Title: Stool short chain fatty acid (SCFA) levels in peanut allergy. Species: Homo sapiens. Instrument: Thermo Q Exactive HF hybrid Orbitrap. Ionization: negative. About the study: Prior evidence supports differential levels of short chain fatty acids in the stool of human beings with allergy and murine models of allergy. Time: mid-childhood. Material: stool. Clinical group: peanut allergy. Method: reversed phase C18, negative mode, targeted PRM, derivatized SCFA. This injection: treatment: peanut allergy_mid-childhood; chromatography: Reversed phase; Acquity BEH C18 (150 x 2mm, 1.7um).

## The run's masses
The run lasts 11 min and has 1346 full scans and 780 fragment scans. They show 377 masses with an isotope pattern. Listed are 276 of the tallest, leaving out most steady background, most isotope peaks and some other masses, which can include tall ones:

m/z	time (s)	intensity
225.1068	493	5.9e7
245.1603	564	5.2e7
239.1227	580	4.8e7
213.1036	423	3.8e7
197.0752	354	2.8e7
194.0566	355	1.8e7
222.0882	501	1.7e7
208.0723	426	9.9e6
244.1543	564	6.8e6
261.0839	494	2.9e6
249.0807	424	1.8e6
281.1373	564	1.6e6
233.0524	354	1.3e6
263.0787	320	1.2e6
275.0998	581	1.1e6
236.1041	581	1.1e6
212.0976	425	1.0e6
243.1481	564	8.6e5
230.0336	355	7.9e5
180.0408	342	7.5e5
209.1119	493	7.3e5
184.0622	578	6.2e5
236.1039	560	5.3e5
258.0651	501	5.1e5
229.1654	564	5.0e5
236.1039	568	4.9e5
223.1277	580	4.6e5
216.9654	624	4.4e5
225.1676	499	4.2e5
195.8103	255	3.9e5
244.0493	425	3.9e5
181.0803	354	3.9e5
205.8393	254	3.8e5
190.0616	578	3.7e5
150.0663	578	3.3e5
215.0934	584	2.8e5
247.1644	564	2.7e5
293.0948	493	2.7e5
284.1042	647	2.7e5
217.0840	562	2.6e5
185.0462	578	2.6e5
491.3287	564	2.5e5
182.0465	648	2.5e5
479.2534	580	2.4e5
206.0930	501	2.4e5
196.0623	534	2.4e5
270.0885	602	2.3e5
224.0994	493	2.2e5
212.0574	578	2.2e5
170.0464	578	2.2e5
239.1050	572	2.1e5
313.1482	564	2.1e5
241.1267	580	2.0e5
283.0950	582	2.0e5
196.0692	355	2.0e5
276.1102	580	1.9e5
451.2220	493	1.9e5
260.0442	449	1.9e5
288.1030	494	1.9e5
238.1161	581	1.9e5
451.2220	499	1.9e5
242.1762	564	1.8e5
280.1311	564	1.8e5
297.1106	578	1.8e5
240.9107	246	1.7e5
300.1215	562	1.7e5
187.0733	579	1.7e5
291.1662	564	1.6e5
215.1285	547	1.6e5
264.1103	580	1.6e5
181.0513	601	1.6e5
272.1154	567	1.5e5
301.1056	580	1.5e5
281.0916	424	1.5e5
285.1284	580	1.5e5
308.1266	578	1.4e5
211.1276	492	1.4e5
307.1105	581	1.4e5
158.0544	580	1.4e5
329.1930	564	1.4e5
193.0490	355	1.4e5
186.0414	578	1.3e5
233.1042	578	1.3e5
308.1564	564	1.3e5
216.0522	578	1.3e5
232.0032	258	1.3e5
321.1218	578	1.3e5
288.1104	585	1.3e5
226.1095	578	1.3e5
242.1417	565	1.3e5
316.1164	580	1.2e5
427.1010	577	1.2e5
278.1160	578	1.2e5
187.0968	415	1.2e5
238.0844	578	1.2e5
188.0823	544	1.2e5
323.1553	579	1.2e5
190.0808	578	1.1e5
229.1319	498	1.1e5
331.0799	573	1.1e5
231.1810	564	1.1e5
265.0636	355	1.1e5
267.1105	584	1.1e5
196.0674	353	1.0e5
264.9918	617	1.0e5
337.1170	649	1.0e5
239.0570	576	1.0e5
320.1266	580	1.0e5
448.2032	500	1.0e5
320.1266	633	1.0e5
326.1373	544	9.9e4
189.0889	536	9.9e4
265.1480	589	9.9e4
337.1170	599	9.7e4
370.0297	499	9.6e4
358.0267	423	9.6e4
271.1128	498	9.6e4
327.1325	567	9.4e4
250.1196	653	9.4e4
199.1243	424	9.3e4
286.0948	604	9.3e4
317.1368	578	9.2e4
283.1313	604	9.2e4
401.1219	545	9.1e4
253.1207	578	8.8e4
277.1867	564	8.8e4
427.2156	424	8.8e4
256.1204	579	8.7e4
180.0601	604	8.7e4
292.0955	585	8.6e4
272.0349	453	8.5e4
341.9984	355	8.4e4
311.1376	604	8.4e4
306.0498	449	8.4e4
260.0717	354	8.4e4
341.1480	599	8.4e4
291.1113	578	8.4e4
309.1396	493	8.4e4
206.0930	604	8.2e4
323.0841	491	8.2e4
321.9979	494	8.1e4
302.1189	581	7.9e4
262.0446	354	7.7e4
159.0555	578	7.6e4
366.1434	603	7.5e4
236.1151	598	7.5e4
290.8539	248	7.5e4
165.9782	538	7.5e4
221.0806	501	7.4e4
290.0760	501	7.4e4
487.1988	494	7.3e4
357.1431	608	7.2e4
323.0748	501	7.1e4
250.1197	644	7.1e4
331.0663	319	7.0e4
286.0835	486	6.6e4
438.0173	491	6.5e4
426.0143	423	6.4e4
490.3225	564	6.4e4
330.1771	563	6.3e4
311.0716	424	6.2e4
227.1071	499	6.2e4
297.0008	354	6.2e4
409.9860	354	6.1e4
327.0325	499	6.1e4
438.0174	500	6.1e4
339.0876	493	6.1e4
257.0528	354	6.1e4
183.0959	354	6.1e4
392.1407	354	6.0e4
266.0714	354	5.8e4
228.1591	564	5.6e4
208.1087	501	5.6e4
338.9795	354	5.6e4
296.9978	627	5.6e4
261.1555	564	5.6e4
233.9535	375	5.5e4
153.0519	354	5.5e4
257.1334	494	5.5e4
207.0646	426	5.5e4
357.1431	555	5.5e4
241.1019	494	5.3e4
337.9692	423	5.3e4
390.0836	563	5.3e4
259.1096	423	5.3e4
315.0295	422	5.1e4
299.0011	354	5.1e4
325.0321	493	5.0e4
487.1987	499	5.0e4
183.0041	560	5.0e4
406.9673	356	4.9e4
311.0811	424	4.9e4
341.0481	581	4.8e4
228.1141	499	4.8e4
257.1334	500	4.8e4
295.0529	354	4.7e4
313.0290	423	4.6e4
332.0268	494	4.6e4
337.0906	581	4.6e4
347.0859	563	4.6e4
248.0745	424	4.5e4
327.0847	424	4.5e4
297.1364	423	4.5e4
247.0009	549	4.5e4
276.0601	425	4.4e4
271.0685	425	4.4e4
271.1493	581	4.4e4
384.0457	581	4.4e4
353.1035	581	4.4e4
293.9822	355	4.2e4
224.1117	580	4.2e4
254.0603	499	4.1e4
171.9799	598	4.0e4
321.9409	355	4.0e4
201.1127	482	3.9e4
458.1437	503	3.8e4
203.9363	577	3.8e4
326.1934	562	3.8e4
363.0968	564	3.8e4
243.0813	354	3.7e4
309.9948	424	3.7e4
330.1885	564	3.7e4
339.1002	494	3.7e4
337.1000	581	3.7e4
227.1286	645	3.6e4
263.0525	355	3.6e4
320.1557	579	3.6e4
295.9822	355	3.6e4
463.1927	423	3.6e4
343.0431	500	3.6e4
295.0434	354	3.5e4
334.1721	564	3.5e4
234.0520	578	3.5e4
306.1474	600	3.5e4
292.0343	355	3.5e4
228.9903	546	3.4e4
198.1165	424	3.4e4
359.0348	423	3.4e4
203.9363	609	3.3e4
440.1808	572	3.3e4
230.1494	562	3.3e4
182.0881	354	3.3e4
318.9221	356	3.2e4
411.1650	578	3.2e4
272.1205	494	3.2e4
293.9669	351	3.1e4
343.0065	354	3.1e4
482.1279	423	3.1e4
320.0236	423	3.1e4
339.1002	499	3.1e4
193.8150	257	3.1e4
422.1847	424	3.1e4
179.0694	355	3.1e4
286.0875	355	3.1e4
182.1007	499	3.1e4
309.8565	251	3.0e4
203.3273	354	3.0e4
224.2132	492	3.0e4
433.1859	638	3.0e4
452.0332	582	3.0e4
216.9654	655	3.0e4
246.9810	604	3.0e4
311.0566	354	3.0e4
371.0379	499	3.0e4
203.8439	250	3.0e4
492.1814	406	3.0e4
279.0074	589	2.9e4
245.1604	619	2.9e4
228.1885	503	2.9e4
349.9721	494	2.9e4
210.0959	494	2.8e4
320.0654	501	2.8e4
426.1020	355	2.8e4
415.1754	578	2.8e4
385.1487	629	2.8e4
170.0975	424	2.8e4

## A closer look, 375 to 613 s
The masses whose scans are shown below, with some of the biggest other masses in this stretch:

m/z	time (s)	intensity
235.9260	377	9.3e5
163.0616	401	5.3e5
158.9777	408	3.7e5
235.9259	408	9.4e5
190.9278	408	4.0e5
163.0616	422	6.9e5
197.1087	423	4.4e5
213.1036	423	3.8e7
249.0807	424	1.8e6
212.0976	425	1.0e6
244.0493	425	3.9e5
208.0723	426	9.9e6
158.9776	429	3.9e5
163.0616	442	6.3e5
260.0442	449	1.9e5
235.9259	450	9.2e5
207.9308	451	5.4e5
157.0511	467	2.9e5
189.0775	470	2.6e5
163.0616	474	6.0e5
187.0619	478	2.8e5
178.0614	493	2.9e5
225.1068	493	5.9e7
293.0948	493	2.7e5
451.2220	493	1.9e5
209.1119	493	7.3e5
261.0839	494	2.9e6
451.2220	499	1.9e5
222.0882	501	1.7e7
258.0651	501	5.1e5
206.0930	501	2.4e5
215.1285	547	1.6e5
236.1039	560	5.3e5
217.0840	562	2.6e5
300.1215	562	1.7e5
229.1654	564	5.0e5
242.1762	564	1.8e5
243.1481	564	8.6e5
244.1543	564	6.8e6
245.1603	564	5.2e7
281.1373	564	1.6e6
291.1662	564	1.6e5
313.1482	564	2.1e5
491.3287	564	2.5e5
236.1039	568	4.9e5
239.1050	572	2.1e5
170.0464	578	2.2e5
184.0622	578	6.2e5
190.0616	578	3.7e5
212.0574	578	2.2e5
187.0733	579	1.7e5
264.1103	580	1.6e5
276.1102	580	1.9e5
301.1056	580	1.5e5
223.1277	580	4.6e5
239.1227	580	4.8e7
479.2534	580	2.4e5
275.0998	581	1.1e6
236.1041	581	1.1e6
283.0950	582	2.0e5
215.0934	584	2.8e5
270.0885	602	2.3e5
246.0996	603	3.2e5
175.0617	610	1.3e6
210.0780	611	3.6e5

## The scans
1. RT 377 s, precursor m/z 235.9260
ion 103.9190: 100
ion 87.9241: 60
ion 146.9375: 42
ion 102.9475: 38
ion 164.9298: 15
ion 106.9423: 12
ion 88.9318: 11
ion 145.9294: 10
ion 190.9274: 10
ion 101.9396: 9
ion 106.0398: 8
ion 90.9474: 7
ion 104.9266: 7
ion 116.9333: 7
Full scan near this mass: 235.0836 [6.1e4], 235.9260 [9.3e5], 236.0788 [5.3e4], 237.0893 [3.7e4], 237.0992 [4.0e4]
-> Reads as inorganic or metal-containing ion. Confidence 0.80.

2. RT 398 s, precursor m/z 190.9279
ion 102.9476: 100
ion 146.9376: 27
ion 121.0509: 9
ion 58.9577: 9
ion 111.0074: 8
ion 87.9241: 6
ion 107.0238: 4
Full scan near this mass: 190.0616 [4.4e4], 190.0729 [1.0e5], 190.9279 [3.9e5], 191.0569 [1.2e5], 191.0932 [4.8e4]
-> Reads as inorganic or metal-containing ion. Confidence 0.80.

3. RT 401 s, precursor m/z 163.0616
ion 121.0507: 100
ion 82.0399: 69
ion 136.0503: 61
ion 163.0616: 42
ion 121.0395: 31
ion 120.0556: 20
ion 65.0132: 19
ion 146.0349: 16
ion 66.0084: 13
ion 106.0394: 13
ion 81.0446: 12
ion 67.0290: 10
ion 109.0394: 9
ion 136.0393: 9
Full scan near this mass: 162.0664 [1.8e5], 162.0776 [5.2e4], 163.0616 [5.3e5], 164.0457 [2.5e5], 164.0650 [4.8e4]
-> Tentative composition C7H7N4O-. The call may need more than this one scan. Confidence 0.72.
Peak assignments:
- 163.0616: precursor
- 146.0349: C7H4N3O- (loss of NH3)
- 136.0503: C6H6N3O- (loss of HCN)
- 121.0507: C5H5N4- (loss of C2H2O)
- 121.0395: C6H5N2O- (loss of CH2N2)
- 120.0556: C6H6N3- (loss of HNCO)
- 109.0394: C5H5N2O- (loss of C2H2N2)
- 82.0399: C3H4N3- (loss of C4H3NO)
- 81.0446: C4H5N2- (loss of C3H2N2O)
- 67.0290: C3H3N2- (loss of C4H4N2O)

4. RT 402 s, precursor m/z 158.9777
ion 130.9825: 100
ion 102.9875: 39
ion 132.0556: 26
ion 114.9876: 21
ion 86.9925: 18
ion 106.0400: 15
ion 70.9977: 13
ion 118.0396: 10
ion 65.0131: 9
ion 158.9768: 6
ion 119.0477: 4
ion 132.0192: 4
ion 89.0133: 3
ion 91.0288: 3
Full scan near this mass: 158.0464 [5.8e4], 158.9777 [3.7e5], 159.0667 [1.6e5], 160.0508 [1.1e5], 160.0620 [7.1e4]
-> Reads as magnesium adduct ion (MgC2N4O2Na-). Confidence 0.54.

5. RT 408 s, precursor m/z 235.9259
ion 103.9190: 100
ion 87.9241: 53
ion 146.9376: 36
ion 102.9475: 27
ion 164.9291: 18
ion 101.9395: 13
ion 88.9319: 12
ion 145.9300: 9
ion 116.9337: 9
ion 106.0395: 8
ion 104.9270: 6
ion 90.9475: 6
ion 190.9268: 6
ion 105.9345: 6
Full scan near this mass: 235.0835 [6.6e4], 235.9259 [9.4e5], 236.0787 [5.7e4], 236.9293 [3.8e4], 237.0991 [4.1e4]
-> Reads as inorganic or metal-containing ion. Confidence 0.80.

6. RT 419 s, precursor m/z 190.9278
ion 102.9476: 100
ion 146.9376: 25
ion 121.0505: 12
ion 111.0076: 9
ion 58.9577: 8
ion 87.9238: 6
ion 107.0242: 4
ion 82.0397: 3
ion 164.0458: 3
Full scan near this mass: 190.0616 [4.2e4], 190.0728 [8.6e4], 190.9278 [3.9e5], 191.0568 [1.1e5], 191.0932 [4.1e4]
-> Reads as inorganic or metal-containing ion. Confidence 0.80.

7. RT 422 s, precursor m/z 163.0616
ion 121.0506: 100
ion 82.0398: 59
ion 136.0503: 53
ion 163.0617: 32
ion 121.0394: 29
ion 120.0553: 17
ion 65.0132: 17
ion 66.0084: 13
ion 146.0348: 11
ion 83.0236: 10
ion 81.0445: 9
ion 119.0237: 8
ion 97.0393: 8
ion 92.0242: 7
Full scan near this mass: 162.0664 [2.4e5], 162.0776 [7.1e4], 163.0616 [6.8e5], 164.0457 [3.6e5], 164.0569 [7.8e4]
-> Mass differences fit NH3 to 146.0348, HCN to 136.0503, C2H2O to 121.0506, HNCO to 120.0553. Small ions: 121.0506 C4H9O4-. No formula scored well. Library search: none.

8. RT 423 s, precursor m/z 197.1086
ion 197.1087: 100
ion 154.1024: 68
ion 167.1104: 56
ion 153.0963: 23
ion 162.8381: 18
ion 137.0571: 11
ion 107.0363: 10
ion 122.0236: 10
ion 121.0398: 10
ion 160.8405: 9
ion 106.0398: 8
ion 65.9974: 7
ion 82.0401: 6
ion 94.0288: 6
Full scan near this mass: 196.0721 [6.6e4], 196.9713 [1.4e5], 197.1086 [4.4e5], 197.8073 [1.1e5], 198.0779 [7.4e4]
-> Mass differences fit HNCO to 154.1024. No formula scored well. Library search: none.

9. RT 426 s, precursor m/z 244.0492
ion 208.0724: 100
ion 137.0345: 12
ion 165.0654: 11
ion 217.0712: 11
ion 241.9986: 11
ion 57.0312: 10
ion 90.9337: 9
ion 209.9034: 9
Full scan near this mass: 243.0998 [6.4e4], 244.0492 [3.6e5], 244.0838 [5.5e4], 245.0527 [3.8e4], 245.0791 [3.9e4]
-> [M+Cl]- of C9H11N3O3; best candidate, uncertain: N'-(4-nitrophenyl)propanehydrazide, CCC(=O)NNc1ccc([N+](=O)[O-])cc1. Confidence 0.66. Class: Benzene and substituted derivatives. Another ion of the same compound would help confirm this.
Peak assignments:
- 208.0724: C9H10N3O3- (loss of HCl)
- 165.0654: C8H9N2O2- (loss of CH2ClNO)
- 137.0345: C6H5N2O2-

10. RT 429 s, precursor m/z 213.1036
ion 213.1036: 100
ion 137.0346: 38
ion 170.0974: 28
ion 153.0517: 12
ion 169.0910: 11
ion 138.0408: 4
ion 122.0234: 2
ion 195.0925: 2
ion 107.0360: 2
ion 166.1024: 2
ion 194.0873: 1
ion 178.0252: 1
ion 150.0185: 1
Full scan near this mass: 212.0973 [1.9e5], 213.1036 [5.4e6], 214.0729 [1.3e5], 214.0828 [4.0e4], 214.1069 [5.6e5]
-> Mass differences fit HNCO to 170.0974. Small ions: 170.0974 C12H12N-. No formula scored well. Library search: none.

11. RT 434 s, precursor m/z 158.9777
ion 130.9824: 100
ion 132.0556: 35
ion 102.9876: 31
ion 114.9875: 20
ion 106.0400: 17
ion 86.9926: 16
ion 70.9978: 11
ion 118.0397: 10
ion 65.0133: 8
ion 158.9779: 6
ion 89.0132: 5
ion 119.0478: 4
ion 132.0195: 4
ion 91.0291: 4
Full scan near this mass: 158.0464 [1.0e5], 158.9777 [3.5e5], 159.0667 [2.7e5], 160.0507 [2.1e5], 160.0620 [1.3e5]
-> Reads as magnesium adduct ion (MgC2N4O2Na-). Confidence 0.54. The spectrum may be mixed.

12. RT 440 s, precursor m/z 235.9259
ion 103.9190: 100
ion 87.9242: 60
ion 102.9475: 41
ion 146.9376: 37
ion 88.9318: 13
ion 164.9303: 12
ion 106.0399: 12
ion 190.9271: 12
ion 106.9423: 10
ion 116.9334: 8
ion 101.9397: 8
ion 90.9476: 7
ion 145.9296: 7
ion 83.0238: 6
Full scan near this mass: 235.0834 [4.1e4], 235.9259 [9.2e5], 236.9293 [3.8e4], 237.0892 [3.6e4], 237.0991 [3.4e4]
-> Reads as inorganic or metal-containing ion. Confidence 0.80.

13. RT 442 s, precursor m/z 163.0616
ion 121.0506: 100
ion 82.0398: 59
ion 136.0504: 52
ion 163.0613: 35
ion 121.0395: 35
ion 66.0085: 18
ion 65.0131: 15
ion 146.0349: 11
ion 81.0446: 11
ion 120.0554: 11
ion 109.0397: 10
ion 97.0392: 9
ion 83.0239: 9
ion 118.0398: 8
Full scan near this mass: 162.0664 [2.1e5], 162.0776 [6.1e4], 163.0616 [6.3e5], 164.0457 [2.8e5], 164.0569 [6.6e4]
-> Tentative composition C7H7N4O-. The call may need more than this one scan. Confidence 0.69.
Peak assignments:
- 163.0613: precursor
- 146.0349: C7H4N3O- (loss of NH3)
- 136.0504: C6H6N3O- (loss of HCN)
- 121.0506: C5H5N4- (loss of C2H2O)
- 121.0395: C6H5N2O- (loss of CH2N2)
- 120.0554: C6H6N3- (loss of HNCO)
- 118.0398: C6H4N3- (loss of CH3NO)
- 109.0397: C5H5N2O- (loss of C2H2N2)
- 83.0239: C3H3N2O- (loss of C4H4N2)
- 82.0398: C3H4N3- (loss of C4H3NO)
- 81.0446: C4H5N2- (loss of C3H2N2O)

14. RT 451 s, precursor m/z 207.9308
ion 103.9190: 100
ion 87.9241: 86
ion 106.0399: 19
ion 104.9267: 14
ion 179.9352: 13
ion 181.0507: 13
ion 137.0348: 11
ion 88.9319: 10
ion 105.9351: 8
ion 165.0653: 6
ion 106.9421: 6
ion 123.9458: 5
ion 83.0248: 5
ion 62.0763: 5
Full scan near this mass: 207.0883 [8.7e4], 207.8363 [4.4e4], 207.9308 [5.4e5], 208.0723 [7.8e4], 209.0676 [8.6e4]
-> Reads as inorganic or metal-containing ion. Confidence 0.80.

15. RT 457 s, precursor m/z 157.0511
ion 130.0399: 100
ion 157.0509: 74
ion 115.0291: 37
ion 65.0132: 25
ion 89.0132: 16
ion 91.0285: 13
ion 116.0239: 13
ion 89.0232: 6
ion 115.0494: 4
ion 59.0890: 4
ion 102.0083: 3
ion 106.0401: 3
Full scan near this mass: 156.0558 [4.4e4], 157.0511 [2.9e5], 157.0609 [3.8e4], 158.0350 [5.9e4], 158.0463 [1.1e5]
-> Likely formula C8H6N4 ([M-H]-, ion C8H5N4-). Confidence 0.86.
Peak assignments:
- 157.0509: precursor
- 130.0399: C7H4N3- (loss of HCN)

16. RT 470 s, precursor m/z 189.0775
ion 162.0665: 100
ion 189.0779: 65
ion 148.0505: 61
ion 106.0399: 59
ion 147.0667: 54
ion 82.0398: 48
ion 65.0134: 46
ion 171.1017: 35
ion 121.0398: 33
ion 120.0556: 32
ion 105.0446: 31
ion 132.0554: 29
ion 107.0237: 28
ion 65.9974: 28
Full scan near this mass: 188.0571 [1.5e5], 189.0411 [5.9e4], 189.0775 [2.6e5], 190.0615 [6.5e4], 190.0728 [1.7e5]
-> Mass differences fit HCN to 162.0665, C2H2O to 147.0667. Small ions: 147.0667 C7H7N4-, 121.0398 C6H5N2O-. No formula scored well. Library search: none.

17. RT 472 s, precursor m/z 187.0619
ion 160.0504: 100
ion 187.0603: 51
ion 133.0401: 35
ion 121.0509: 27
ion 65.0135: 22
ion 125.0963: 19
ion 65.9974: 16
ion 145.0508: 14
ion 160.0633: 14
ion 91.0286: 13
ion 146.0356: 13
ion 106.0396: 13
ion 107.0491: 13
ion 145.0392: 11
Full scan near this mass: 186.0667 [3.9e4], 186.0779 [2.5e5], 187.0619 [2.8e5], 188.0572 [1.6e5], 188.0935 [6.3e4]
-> Mass differences fit HCN to 160.0504, C2H2O to 145.0508. No formula scored well. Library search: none.

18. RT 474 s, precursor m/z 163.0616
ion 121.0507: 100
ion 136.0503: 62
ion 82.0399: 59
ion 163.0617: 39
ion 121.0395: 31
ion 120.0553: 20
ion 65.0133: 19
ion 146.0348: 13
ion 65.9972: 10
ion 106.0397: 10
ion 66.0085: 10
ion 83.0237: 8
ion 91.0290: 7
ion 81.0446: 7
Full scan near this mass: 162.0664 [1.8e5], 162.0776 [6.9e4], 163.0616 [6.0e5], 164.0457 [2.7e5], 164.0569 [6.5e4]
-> Tentative composition C7H7N4O-. The call may need more than this one scan. Confidence 0.69.
Peak assignments:
- 163.0617: precursor
- 146.0348: C7H4N3O- (loss of NH3)
- 136.0503: C6H6N3O- (loss of HCN)
- 121.0507: C5H5N4- (loss of C2H2O)
- 121.0395: C6H5N2O- (loss of CH2N2)
- 120.0553: C6H6N3- (loss of HNCO)
- 106.0397: C5H4N3- (loss of C2H3NO)
- 91.0290: C5H3N2- (loss of C2H4N2O)
- 82.0399: C3H4N3- (loss of C4H3NO)
- 81.0446: C4H5N2- (loss of C3H2N2O)
- 65.0133: C3HN2- (loss of C4H6N2O)

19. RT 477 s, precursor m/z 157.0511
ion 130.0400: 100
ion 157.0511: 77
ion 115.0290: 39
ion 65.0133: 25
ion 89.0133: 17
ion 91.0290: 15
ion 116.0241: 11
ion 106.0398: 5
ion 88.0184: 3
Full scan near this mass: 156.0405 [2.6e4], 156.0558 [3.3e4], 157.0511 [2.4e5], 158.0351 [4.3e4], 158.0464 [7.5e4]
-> Likely formula C8H6N4 ([M-H]-, ion C8H5N4-). Confidence 0.86.
Peak assignments:
- 157.0511: precursor
- 130.0400: C7H4N3- (loss of HCN)
- 91.0290: C5H3N2- (loss of C3H2N2)
- 65.0133: C3HN2- (loss of C5H4N2)

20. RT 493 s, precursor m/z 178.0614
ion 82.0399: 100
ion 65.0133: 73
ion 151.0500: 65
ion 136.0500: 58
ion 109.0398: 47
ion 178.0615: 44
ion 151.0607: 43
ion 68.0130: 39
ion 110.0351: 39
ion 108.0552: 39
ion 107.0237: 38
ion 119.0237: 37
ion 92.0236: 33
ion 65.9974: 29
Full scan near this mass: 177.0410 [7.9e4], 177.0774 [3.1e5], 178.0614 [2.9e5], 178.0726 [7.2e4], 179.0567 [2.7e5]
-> Likely formula C8H9N3O2 ([M-H]-, ion C8H8N3O2-). A better scan would help confirm this. Confidence 0.79.
Peak assignments:
- 178.0615: precursor
- 151.0500: C7H7N2O2- (loss of HCN)
- 110.0351: C4H4N3O- (loss of C4H4O)
- 109.0398: C5H5N2O- (loss of C3H3NO)
- 107.0237: C5H3N2O- (loss of C3H5NO)
- 82.0399: C3H4N3- (loss of C5H4O2)
- 68.0130: C3H2NO-
- 65.9974: C3NO-
- 65.0133: C3HN2-

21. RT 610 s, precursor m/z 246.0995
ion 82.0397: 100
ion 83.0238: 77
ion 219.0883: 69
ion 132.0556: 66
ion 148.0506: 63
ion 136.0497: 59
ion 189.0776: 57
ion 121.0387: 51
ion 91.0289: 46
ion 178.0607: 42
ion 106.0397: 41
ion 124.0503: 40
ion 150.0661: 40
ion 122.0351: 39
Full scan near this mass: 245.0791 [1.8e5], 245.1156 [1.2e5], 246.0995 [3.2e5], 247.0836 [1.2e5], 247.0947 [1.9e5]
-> Tentative composition C11H12N5O2-. Another ion of the same compound would help confirm this. Confidence 0.75.
Peak assignments:
- 219.0883: C10H11N4O2- (loss of HCN)
- 189.0776: C9H9N4O- (loss of C2H3NO)
- 178.0607: C8H8N3O2- (loss of C3H4N2)
- 150.0661: C7H8N3O- (loss of C4H4N2O)
- 148.0506: C7H6N3O- (loss of C4H6N2O)
- 132.0556: C7H6N3-
- 124.0503: C5H6N3O-
- 122.0351: C5H4N3O-
- 106.0397: C5H4N3-
- 91.0289: C5H3N2-

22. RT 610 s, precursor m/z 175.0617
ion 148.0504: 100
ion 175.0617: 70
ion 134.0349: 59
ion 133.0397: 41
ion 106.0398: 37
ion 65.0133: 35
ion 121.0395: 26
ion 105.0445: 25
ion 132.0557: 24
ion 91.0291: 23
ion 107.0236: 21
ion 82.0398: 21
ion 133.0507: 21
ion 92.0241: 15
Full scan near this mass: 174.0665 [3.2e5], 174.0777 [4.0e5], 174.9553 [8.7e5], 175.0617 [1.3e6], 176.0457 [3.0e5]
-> Tentative composition C7H11O5-. Some main peaks are unassigned, so the spectrum may be mixed.

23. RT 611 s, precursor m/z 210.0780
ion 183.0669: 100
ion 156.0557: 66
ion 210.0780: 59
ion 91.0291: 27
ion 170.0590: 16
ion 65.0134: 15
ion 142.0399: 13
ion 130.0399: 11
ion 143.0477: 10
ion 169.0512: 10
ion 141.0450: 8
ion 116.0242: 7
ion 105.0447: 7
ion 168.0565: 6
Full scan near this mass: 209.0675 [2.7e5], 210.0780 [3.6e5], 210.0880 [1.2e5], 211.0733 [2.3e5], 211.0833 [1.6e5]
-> Mass differences fit HCN to 183.0669. Small ions: 169.0512 C9H5N4-, 168.0565 C10H6N3-, 156.0557 C9H6N3-, 141.0450 C9H5N2-. No formula scored well. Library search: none.

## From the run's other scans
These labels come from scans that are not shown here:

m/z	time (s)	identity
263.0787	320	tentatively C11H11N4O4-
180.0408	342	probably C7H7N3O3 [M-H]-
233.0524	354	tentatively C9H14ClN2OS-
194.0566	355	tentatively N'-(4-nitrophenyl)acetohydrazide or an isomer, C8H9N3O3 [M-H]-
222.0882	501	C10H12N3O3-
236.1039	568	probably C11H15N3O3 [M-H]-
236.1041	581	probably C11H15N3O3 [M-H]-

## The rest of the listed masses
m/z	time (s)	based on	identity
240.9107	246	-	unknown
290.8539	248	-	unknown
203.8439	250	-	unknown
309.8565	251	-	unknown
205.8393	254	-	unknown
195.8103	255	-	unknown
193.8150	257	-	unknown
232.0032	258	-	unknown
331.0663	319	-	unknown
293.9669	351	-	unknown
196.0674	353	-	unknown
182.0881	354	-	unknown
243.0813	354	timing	probably [M+HCOO]- of the molecule that gives 233.0524 (tentatively C9H14N2OS)
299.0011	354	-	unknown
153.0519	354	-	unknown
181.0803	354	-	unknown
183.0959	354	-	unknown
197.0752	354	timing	probably [M-H]- of the molecule that gives 233.0524 (tentatively C9H14N2OS)
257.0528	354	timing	probably [M+NO3]- of the molecule that gives 194.0566 (tentatively N'-(4-nitrophenyl)acetohydrazide or an isomer)
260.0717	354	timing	probably [M+NO3]- of the molecule that gives 233.0524 (tentatively C9H14N2OS)
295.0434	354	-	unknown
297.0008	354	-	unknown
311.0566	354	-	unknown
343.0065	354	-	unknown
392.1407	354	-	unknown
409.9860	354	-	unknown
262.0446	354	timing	probably [M-H+HCOONa]- of the molecule that gives 194.0566 (tentatively N'-(4-nitrophenyl)acetohydrazide or an isomer)
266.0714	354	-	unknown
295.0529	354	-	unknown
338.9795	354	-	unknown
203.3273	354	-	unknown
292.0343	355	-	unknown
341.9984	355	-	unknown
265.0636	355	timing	probably [M-H+HCOONa]- of the molecule that gives 233.0524 (tentatively C9H14N2OS)
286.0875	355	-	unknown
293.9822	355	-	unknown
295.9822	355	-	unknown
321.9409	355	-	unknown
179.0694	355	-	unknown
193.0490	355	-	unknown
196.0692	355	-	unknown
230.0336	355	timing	probably [M+Cl]- of the molecule that gives 194.0566 (tentatively N'-(4-nitrophenyl)acetohydrazide or an isomer)
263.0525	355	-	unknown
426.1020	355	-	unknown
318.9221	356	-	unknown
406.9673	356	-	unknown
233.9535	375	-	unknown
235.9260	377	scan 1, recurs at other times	probably an inorganic or metal-containing ion (perhaps background, or a peak's tail)
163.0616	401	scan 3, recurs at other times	tentatively C7H7N4O- (perhaps background, or a peak's tail)
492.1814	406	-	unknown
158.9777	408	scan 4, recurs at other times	probably a magnesium adduct ion (perhaps background, or a peak's tail)
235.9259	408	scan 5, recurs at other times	probably an inorganic or metal-containing ion (perhaps background, or a peak's tail)
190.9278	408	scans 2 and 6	probably an inorganic or metal-containing ion
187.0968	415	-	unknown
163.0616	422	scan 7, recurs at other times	unknown (perhaps background, or a peak's tail)
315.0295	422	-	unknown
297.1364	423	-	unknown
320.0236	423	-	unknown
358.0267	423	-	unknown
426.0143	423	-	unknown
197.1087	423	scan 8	unknown
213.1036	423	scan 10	unknown
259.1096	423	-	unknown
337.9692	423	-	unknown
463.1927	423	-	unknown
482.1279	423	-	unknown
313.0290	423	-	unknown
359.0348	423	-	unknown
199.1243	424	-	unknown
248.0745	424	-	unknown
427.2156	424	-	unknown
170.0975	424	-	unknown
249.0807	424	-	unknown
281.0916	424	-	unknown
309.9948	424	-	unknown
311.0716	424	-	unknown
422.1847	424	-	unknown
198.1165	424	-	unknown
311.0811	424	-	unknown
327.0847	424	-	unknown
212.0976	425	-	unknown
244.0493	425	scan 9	tentatively N'-(4-nitrophenyl)propanehydrazide, C9H11N3O3 [M+Cl]-
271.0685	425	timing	probably [M+NO3]- of the molecule that gives 244.0493 (tentatively N'-(4-nitrophenyl)propanehydrazide)
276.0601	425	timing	probably [M-H+HCOONa]- of the molecule that gives 244.0493 (tentatively N'-(4-nitrophenyl)propanehydrazide)
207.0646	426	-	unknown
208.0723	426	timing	probably [M-H]- of the molecule that gives 244.0493 (tentatively N'-(4-nitrophenyl)propanehydrazide)
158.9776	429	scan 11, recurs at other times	probably a magnesium adduct ion (perhaps background, or a peak's tail)
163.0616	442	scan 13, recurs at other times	tentatively C7H7N4O- (perhaps background, or a peak's tail)
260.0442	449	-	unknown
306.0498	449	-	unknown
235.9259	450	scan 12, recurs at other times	probably an inorganic or metal-containing ion (perhaps background, or a peak's tail)
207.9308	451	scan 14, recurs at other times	probably an inorganic or metal-containing ion (perhaps background, or a peak's tail)
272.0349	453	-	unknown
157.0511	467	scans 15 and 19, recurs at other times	probably C8H6N4 [M-H]- (perhaps background, or a peak's tail)
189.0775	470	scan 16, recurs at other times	unknown (perhaps background, or a peak's tail)
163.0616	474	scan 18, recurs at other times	tentatively C7H7N4O- (perhaps background, or a peak's tail)
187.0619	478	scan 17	unknown
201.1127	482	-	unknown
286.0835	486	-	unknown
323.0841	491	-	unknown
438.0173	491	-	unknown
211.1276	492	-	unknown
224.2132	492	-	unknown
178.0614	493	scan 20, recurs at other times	probably C8H9N3O2 [M-H]- (perhaps background, or a peak's tail)
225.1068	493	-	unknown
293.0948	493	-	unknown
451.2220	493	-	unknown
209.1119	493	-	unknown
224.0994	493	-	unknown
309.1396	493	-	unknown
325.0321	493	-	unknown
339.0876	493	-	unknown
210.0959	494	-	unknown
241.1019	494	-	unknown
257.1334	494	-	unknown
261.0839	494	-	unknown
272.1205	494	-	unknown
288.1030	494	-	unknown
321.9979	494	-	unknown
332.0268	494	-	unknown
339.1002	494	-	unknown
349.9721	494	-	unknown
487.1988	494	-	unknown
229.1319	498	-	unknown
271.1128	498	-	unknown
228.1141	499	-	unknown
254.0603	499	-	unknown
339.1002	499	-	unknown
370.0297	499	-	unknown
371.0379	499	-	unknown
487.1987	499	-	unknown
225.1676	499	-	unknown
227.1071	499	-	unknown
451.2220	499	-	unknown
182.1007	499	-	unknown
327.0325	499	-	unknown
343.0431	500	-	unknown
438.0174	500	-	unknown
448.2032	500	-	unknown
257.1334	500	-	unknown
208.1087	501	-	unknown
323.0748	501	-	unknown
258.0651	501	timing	probably [M+Cl]- of the molecule that gives 222.0882 (C10H13N3O3)
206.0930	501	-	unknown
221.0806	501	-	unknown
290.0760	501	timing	probably [M-H+HCOONa]- of the molecule that gives 222.0882 (C10H13N3O3)
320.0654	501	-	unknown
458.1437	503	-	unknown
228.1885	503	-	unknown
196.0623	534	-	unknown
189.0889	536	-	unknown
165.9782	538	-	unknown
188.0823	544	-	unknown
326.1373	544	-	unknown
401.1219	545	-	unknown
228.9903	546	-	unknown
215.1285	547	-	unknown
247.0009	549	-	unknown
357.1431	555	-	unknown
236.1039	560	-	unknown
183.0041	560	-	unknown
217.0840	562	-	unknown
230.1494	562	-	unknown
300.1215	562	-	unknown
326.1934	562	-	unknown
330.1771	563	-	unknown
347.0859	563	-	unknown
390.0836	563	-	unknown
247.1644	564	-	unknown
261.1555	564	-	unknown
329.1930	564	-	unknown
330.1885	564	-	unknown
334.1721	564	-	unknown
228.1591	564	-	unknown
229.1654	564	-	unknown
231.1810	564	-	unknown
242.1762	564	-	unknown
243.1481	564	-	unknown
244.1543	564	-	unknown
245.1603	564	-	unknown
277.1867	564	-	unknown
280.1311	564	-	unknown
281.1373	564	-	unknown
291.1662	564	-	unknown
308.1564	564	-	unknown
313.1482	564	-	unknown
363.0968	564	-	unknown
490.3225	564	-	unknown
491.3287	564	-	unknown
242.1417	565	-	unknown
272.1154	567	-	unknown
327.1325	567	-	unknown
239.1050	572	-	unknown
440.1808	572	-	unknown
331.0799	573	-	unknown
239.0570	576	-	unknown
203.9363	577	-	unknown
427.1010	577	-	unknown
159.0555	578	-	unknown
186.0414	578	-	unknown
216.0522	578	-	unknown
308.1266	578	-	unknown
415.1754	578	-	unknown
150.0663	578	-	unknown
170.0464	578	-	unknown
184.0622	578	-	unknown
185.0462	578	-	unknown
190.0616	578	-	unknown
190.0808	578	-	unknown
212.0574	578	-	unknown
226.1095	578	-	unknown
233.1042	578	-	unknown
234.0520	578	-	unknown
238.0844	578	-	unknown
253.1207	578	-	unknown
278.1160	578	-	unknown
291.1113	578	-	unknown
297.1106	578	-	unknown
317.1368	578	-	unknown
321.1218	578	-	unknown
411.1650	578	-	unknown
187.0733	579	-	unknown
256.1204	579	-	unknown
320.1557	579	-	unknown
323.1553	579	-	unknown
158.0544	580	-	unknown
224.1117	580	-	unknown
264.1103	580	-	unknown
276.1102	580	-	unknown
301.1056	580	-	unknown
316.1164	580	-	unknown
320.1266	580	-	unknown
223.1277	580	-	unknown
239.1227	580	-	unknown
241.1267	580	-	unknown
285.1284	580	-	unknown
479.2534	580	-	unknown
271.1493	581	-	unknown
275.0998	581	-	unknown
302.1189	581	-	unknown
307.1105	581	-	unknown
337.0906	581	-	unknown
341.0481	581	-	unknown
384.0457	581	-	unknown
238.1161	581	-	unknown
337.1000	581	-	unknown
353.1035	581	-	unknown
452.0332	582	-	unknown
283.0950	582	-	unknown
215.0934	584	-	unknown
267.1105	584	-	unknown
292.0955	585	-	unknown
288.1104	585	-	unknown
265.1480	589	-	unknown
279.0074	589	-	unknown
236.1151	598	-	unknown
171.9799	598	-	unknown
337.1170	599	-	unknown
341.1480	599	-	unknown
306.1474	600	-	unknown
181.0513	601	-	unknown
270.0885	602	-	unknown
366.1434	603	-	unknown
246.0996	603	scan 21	tentatively C11H12N5O2-
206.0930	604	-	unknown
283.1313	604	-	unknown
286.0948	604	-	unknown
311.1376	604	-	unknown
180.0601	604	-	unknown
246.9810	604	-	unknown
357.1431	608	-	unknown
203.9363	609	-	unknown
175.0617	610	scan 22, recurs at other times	tentatively C7H11O5- (the spectrum may be mixed) (perhaps background, or a peak's tail)
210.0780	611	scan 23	unknown
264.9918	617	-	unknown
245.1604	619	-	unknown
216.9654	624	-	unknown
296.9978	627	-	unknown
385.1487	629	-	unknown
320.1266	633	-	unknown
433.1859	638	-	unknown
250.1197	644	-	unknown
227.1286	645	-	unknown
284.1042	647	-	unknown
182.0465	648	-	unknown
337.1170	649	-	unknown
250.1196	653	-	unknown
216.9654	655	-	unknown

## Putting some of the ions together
- At 354 s, 5 masses probably come from one molecule, C9H14N2OS: 233.0524 [M+Cl]-, 197.0752 [M-H]-, 243.0813 [M+HCOO]-, 260.0717 [M+NO3]- and 265.0636 [M-H+HCOONa]-.
- At 355 s, 4 masses probably come from one molecule, tentatively N'-(4-nitrophenyl)acetohydrazide or an isomer (C8H9N3O3): 194.0566 [M-H]-, 230.0336 [M+Cl]-, 257.0528 [M+NO3]- and 262.0446 [M-H+HCOONa]-.
- At 425 s, 4 masses probably come from one molecule, tentatively N'-(4-nitrophenyl)propanehydrazide (C9H11N3O3): 244.0493 [M+Cl]-, 208.0723 [M-H]-, 271.0685 [M+NO3]- and 276.0601 [M-H+HCOONa]-.
- At 501 s, 3 masses probably come from one molecule, C10H13N3O3: 222.0882 [M-H]-, 258.0651 [M+Cl]- and 290.0760 [M-H+HCOONa]-.